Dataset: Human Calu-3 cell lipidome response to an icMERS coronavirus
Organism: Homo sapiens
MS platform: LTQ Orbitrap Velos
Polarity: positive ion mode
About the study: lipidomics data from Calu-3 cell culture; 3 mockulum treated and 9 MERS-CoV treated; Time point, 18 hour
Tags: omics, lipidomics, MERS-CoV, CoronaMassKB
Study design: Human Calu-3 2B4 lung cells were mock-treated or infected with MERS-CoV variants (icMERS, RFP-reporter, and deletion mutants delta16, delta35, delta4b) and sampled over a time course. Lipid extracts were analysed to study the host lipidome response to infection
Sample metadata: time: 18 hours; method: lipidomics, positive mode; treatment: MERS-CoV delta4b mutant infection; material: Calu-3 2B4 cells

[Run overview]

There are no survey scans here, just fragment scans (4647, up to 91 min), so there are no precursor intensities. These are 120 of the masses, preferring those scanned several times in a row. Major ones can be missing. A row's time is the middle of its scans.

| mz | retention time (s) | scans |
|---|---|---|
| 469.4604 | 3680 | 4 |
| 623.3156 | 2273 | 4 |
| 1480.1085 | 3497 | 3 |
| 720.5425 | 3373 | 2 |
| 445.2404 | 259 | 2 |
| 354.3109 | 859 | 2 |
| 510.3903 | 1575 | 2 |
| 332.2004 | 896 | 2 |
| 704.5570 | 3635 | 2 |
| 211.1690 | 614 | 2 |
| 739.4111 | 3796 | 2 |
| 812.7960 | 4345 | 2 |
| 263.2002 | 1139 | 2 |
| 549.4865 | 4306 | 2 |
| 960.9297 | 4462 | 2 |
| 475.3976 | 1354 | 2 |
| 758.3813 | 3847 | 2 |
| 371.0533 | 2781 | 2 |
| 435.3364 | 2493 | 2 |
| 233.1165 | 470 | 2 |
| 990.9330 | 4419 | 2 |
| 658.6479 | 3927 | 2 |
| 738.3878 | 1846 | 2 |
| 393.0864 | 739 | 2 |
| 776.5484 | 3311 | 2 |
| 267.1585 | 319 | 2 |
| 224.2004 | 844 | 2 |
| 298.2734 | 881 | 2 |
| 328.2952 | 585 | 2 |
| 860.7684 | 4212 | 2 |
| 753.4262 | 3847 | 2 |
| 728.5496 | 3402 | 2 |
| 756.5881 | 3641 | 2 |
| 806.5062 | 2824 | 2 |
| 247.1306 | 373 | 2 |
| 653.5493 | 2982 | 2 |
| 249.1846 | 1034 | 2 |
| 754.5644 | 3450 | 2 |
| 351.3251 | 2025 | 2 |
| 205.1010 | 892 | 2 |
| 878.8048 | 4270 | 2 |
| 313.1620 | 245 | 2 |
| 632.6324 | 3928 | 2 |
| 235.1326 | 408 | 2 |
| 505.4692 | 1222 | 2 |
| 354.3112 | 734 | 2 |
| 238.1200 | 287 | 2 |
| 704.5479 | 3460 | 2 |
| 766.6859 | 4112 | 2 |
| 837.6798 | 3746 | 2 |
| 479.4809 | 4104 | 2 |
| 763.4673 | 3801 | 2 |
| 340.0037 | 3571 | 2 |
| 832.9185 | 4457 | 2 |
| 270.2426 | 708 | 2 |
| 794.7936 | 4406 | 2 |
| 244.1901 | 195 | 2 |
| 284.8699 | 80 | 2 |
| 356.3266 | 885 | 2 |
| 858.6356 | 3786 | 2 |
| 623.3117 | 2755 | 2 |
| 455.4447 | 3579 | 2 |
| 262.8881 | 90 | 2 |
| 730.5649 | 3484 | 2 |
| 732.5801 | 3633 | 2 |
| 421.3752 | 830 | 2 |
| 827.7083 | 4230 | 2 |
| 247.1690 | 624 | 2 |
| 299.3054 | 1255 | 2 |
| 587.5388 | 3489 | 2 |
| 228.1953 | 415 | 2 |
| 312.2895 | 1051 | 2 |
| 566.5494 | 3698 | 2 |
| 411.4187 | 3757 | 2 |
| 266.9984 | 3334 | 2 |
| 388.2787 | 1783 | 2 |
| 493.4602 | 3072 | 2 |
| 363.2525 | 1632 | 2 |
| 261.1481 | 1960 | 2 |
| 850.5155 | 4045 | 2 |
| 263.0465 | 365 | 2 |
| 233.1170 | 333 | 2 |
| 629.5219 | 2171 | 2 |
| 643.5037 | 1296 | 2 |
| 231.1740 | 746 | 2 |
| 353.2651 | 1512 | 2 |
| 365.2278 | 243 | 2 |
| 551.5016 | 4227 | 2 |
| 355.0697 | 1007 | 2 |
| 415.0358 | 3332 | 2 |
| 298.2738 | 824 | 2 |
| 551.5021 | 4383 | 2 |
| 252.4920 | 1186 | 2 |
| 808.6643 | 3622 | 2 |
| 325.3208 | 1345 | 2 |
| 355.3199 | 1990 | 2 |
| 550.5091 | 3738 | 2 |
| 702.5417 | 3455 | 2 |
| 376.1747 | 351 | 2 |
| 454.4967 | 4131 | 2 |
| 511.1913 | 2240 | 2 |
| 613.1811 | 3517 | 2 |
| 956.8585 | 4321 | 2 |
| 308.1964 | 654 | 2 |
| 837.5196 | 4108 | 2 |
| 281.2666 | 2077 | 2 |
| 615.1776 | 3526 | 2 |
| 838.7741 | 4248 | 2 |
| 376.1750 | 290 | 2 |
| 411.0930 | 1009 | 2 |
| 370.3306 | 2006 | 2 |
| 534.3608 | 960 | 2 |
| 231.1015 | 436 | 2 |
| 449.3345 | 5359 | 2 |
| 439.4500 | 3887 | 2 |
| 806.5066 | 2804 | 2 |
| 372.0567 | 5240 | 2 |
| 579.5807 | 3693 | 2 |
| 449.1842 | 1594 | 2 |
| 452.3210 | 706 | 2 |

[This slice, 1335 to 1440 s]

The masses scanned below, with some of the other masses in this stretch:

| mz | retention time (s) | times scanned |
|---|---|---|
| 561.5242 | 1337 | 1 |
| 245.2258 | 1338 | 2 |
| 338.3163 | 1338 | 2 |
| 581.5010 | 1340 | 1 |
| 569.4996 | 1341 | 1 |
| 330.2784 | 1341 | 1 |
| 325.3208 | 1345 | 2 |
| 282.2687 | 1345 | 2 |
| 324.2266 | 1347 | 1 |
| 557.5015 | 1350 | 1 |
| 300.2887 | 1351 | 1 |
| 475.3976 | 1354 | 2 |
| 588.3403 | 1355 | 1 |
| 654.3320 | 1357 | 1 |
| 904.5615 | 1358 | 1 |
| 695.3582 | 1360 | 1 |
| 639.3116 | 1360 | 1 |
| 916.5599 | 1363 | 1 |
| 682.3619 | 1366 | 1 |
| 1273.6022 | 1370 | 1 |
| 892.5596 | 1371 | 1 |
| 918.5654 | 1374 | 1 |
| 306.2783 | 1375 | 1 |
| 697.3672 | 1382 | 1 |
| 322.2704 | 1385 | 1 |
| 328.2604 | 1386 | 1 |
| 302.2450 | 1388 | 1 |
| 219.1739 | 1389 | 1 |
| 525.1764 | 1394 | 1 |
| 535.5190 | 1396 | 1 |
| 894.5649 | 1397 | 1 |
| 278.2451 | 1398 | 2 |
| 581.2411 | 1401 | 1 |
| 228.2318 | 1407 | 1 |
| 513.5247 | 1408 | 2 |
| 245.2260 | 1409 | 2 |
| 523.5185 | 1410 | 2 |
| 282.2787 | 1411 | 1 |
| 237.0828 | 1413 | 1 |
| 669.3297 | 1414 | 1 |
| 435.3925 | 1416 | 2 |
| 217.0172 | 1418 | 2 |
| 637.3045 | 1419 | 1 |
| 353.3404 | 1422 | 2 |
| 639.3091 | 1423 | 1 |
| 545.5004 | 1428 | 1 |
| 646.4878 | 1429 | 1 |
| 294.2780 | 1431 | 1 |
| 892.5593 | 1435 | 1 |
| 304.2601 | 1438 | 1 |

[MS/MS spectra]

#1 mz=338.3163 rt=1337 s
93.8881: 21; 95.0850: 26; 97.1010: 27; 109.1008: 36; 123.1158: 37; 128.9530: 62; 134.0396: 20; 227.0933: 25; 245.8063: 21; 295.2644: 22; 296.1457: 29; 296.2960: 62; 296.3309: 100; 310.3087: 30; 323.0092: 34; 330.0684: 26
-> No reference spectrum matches. Formula: undetermined. Fragments with one fitting formula: 109.1008 C8H13+, 97.1010 C7H13+, 95.0850 C7H11+.

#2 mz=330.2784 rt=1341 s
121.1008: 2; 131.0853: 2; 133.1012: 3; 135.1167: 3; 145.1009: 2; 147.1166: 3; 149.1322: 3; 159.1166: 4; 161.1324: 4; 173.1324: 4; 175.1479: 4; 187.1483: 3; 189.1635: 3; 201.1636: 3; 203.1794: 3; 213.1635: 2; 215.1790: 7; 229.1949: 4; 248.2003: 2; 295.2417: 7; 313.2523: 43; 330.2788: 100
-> The ion is C22H36NO+.
Peaks: 121.1008 = C9H13+ | 131.0853 = C10H11+ | 133.1012 = C10H13+ | 135.1167 = C10H15+ | 145.1009 = C11H13+ | 147.1166 = C11H15+ | 149.1322 = C11H17+ | 159.1166 = C12H15+ | 161.1324 = C12H17+ | 173.1324 = C13H17+ | 175.1479 = C13H19+ | 187.1483 = C14H19+ | 189.1635 = C14H21+ | 201.1636 = C15H21+ | 203.1794 = C15H23+ | 213.1635 = C16H21+ | 215.1790 = C16H23+ | 229.1949 = C17H25+ | 248.2003 = C16H26NO+ (loss of C6H10) | 295.2417 = C22H31+ (loss of H2O + NH3) | 313.2523 = C22H33O+ (loss of NH3) | 330.2788 = C22H36NO+ precursor

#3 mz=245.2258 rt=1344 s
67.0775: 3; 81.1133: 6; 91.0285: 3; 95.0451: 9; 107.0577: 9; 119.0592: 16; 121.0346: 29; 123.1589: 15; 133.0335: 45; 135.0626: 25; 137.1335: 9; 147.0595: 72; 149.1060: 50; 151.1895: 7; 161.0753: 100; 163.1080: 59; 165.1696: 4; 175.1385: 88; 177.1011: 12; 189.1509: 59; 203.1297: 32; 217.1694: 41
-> The ion is C18H29+. May be an in-source fragment. Much of the strong signal is not assigned to this ion.

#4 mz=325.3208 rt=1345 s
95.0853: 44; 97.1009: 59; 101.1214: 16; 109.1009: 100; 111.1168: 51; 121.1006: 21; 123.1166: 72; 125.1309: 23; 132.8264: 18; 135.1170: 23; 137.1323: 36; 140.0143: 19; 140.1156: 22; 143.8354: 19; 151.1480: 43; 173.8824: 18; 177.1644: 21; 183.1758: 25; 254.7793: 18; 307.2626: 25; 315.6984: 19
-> Best ion formula, uncertain: C20H41N2O+. A better scan would help confirm this.
Peaks: 95.0853 = C7H11+ | 97.1009 = C7H13+ | 109.1009 = C8H13+ | 111.1168 = C8H15+ | 121.1006 = C9H13+ | 123.1166 = C9H15+ | 135.1170 = C10H15+ | 137.1323 = C10H17+ | 151.1480 = C11H19+ | 177.1644 = C13H21+

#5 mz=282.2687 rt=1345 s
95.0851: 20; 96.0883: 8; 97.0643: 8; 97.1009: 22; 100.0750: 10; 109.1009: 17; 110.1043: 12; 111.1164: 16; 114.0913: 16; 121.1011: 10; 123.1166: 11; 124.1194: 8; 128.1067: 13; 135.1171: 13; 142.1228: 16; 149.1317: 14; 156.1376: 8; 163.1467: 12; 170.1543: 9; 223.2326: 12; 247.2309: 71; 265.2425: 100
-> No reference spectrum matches. Formula: undetermined. Losses from the precursor: NH3 to 265.2425, H2O + NH3 to 247.2309.

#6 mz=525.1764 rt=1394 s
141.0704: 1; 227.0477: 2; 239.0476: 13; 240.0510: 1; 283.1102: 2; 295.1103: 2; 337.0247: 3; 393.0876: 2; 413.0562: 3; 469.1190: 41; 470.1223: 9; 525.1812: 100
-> Best ion formula, uncertain: C29H25F4N2O3+. A better scan would help confirm this.

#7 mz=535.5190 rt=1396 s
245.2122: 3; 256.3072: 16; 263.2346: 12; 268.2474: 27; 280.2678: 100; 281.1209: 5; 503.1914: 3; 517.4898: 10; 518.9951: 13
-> Best ion formula, uncertain: C34H67N2O2+. This ion alone may not settle the call. Much of the strong signal is not assigned to this ion.

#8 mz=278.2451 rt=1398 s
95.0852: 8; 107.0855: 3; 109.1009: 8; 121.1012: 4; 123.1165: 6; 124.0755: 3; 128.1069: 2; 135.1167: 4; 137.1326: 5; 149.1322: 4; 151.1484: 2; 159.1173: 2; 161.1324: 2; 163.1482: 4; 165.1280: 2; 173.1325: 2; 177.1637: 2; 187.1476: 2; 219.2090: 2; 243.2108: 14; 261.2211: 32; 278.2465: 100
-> Best ion formula, uncertain: C16H33NNaO+. This ion alone may not settle the call.

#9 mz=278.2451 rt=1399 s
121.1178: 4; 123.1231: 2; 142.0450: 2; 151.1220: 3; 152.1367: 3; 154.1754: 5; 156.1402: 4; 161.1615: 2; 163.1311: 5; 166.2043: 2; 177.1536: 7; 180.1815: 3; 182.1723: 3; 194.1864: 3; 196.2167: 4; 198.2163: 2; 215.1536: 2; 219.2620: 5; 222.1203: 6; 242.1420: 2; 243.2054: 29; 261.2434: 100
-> Best ion formula, uncertain: C16H33NNaO+. This ion alone may not settle the call.

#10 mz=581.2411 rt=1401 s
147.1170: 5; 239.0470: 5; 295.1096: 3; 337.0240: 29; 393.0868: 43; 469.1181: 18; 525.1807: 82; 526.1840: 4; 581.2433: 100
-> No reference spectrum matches. Formula: undetermined. Losses from the precursor: C4H8 to 525.1807. Fragments with one fitting formula: 147.1170 C11H15+.

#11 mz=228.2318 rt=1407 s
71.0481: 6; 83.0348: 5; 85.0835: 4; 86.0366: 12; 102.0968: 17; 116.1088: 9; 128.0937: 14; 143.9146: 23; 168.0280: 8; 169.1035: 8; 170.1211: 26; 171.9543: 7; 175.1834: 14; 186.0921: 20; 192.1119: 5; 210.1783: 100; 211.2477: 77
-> Best ion formula, uncertain: C14H30NO+. A better scan would help confirm this. Much of the strong signal is not assigned to this ion.

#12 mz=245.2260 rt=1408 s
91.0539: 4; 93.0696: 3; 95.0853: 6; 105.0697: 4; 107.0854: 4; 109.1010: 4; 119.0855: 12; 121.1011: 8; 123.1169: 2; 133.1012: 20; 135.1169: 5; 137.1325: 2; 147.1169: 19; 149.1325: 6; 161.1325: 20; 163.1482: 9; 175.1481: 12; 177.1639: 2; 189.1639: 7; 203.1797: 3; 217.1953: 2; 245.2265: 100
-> The ion is C18H29+. May be an in-source fragment.
Peaks: 91.0539 = C7H7+ | 93.0696 = C7H9+ | 95.0853 = C7H11+ | 105.0697 = C8H9+ | 107.0854 = C8H11+ | 109.1010 = C8H13+ | 119.0855 = C9H11+ | 121.1011 = C9H13+ | 123.1169 = C9H15+ | 133.1012 = C10H13+ | 135.1169 = C10H15+ | 137.1325 = C10H17+ | 147.1169 = C11H15+ (loss of C7H14) | 149.1325 = C11H17+ (loss of C7H12) | 161.1325 = C12H17+ (loss of C6H12) | 163.1482 = C12H19+ (loss of C6H10) | 175.1481 = C13H19+ (loss of C5H10) | 177.1639 = C13H21+ (loss of C5H8) | 189.1639 = C14H21+ (loss of C4H8) | 203.1797 = C15H23+ (loss of C3H6) | 217.1953 = C16H25+ (loss of C2H4) | 245.2265 = C18H29+ precursor

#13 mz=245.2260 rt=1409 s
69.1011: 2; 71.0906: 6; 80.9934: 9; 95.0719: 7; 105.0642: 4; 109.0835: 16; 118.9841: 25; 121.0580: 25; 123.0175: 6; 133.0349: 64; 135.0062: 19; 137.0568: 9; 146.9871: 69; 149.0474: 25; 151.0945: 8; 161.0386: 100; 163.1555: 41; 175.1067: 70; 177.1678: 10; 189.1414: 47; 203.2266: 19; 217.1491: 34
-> The ion is C18H29+. A better scan would help confirm this. Much of the strong signal is not assigned to this ion.

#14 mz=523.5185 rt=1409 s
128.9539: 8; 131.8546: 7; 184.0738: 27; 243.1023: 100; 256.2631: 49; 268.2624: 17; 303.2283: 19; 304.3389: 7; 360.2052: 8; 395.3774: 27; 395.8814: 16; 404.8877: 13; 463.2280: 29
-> Best ion formula, uncertain: C33H67N2O2+.

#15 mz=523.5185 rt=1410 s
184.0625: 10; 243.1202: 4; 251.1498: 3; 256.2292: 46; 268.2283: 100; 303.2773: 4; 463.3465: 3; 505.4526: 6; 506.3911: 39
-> Best ion formula, uncertain: C33H67N2O2+. A better scan would help confirm this.

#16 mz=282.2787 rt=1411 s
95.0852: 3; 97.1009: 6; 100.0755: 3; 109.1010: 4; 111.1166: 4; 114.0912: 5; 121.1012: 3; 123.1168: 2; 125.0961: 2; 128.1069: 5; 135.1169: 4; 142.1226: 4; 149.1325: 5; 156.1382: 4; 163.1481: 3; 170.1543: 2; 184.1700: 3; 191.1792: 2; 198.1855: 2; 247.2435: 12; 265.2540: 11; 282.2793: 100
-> Ion C18H36NO+, likely [M+H]+ of C18H35NO; structure open. Likely class: Fatty Acyls.
Peaks: 95.0852 = C7H11+ | 97.1009 = C7H13+ | 100.0755 = C5H10NO+ | 109.1010 = C8H13+ | 111.1166 = C8H15+ | 114.0912 = C6H12NO+ | 121.1012 = C9H13+ | 123.1168 = C9H15+ | 125.0961 = C8H13O+ | 128.1069 = C7H14NO+ | 135.1169 = C10H15+ | 142.1226 = C8H16NO+ | 149.1325 = C11H17+ | 156.1382 = C9H18NO+ | 170.1543 = C10H20NO+ | 184.1700 = C11H22NO+ (loss of C7H14) | 198.1855 = C12H24NO+ (loss of C6H12) | 282.2793 = C18H36NO+ precursor

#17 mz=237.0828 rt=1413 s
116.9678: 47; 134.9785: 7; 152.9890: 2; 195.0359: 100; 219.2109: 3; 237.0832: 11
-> Reads as inorganic or metal-containing ion.

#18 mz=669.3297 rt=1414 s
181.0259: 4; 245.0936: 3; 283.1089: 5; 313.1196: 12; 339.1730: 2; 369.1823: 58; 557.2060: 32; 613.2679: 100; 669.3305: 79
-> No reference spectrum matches. Tentative formulas, best first: C34H55O9P2+ 0.19. Losses from the precursor: C4H8 to 613.2679.

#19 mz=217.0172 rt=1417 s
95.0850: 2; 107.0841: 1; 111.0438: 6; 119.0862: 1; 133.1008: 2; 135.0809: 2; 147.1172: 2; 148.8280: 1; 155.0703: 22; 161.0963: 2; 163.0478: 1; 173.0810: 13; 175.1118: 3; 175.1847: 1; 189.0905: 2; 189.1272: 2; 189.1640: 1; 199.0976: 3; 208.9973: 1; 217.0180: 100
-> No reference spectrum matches. Formula: undetermined. Fragments with one fitting formula: 111.0438 C6H7O2+.

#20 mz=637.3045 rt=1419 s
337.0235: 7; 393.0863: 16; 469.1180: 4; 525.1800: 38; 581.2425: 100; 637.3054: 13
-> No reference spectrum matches. Tentative formulas, best first: C29H49O15+ 0.74. The first would be C29H48O15 as [M+H]+. Assuming C29H49O15+: fragments: 581.2425 C25H41O15+, 525.1800 C21H33O15+, 469.1180 C17H25O15+, 393.0863 C11H21O15+. Losses from the precursor: C4H8 to 581.2425.

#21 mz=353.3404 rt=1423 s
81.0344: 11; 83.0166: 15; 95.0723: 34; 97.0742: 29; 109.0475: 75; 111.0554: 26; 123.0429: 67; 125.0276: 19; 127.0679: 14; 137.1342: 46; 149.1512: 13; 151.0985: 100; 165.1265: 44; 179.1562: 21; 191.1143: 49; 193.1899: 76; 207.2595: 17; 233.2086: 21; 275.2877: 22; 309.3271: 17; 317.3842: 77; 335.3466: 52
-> The ion is C23H45O2+. A better scan would help confirm this. Much of the strong signal is not assigned to this ion.

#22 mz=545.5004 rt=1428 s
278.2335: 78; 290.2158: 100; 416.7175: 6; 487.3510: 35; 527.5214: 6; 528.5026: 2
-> Best ion formula, uncertain: C33H66N2NaO2+. This ion alone may not settle the call. Much of the strong signal is not assigned to this ion.

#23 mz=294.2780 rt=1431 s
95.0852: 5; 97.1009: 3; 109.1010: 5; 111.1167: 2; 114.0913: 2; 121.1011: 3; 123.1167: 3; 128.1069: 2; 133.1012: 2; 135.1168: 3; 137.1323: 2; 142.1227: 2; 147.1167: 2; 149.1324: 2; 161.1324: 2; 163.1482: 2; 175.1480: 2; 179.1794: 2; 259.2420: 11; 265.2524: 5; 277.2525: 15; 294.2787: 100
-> Likely the lipid FA 19:2 amide (C19H35NO, [M+H]+).
Peaks: 95.0852 = C7H11+ | 97.1009 = C7H13+ | 109.1010 = C8H13+ | 111.1167 = C8H15+ | 114.0913 = C6H12NO+ | 121.1011 = C9H13+ | 123.1167 = C9H15+ | 128.1069 = C7H14NO+ | 133.1012 = C10H13+ | 135.1168 = C10H15+ | 137.1323 = C10H17+ | 142.1227 = C8H16NO+ | 147.1167 = C11H15+ | 149.1324 = C11H17+ | 161.1324 = C12H17+ | 163.1482 = C12H19+ | 179.1794 = C13H23+ | 259.2420 = C19H31+ (loss of H2O + NH3) | 265.2524 = C18H33O+ (loss of CH3N) | 277.2525 = C19H33O+ (loss of NH3) | 294.2787 = C19H36NO+ precursor

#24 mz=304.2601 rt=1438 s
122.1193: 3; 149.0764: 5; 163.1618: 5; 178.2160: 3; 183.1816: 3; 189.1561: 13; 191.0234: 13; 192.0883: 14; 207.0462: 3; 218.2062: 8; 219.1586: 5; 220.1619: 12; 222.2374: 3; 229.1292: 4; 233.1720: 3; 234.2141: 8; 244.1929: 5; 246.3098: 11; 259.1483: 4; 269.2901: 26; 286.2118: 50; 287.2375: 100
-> The ion is C18H35NNaO+. This ion alone may not settle the call. Much of the strong signal is not assigned to this ion.

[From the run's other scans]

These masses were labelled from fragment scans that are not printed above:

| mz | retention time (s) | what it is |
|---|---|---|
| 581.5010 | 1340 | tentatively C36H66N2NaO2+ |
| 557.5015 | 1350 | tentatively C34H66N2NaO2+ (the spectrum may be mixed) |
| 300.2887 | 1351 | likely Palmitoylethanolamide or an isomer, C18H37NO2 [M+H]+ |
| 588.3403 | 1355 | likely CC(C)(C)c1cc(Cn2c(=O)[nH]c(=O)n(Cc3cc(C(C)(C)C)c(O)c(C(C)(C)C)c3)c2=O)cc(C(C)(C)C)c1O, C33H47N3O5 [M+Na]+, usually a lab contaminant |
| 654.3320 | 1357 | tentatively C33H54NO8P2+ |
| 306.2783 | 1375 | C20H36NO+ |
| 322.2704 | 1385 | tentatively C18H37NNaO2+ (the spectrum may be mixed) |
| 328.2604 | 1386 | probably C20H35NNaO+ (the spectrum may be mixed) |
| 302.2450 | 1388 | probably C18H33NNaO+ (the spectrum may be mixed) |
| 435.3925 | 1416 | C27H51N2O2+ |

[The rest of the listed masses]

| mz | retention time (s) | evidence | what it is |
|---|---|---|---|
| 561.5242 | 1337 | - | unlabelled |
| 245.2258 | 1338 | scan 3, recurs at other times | probably C18H29+ (the spectrum may be mixed) (perhaps background, or a peak's tail) |
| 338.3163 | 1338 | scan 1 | unlabelled |
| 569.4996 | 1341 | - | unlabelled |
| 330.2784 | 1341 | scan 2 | C22H36NO+ |
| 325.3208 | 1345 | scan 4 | tentatively C20H41N2O+ |
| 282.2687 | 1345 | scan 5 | unlabelled |
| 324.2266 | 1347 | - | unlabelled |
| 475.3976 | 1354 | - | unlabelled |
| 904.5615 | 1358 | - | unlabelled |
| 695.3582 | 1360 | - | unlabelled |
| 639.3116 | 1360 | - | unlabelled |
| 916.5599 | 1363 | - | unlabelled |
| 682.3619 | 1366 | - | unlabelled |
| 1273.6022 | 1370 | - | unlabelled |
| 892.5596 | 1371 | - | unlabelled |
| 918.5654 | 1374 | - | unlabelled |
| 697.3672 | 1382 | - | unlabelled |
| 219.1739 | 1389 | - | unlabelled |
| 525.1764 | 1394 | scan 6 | tentatively C29H25F4N2O3+ |
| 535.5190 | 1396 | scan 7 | tentatively C34H67N2O2+ (the spectrum may be mixed) |
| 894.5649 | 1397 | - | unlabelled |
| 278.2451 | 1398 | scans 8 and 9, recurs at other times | tentatively C16H33NNaO+ (perhaps background, or a peak's tail) |
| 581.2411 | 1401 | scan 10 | unlabelled |
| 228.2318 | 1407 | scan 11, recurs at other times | tentatively C14H30NO+ (the spectrum may be mixed) (perhaps background, or a peak's tail) |
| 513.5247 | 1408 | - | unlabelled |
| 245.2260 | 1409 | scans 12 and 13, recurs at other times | C18H29+ (perhaps background, or a peak's tail) |
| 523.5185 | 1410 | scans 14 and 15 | tentatively C33H67N2O2+ |
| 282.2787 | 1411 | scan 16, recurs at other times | probably C18H35NO [M+H]+ (perhaps background, or a peak's tail) |
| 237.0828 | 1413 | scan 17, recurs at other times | probably an inorganic or metal-containing ion (perhaps background, or a peak's tail) |
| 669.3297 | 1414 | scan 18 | unlabelled |
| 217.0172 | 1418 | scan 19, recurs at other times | unlabelled (perhaps background, or a peak's tail) |
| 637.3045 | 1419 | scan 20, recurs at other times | unlabelled (perhaps background, or a peak's tail) |
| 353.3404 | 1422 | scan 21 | probably C23H45O2+ (the spectrum may be mixed) |
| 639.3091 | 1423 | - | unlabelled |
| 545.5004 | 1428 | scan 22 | tentatively C33H66N2NaO2+ (the spectrum may be mixed) |
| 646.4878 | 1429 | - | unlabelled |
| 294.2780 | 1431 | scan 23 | likely FA 19:2 amide, C19H35NO [M+H]+ |
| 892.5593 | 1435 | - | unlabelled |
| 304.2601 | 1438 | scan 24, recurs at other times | probably C18H35NNaO+ (the spectrum may be mixed) (perhaps background, or a peak's tail) |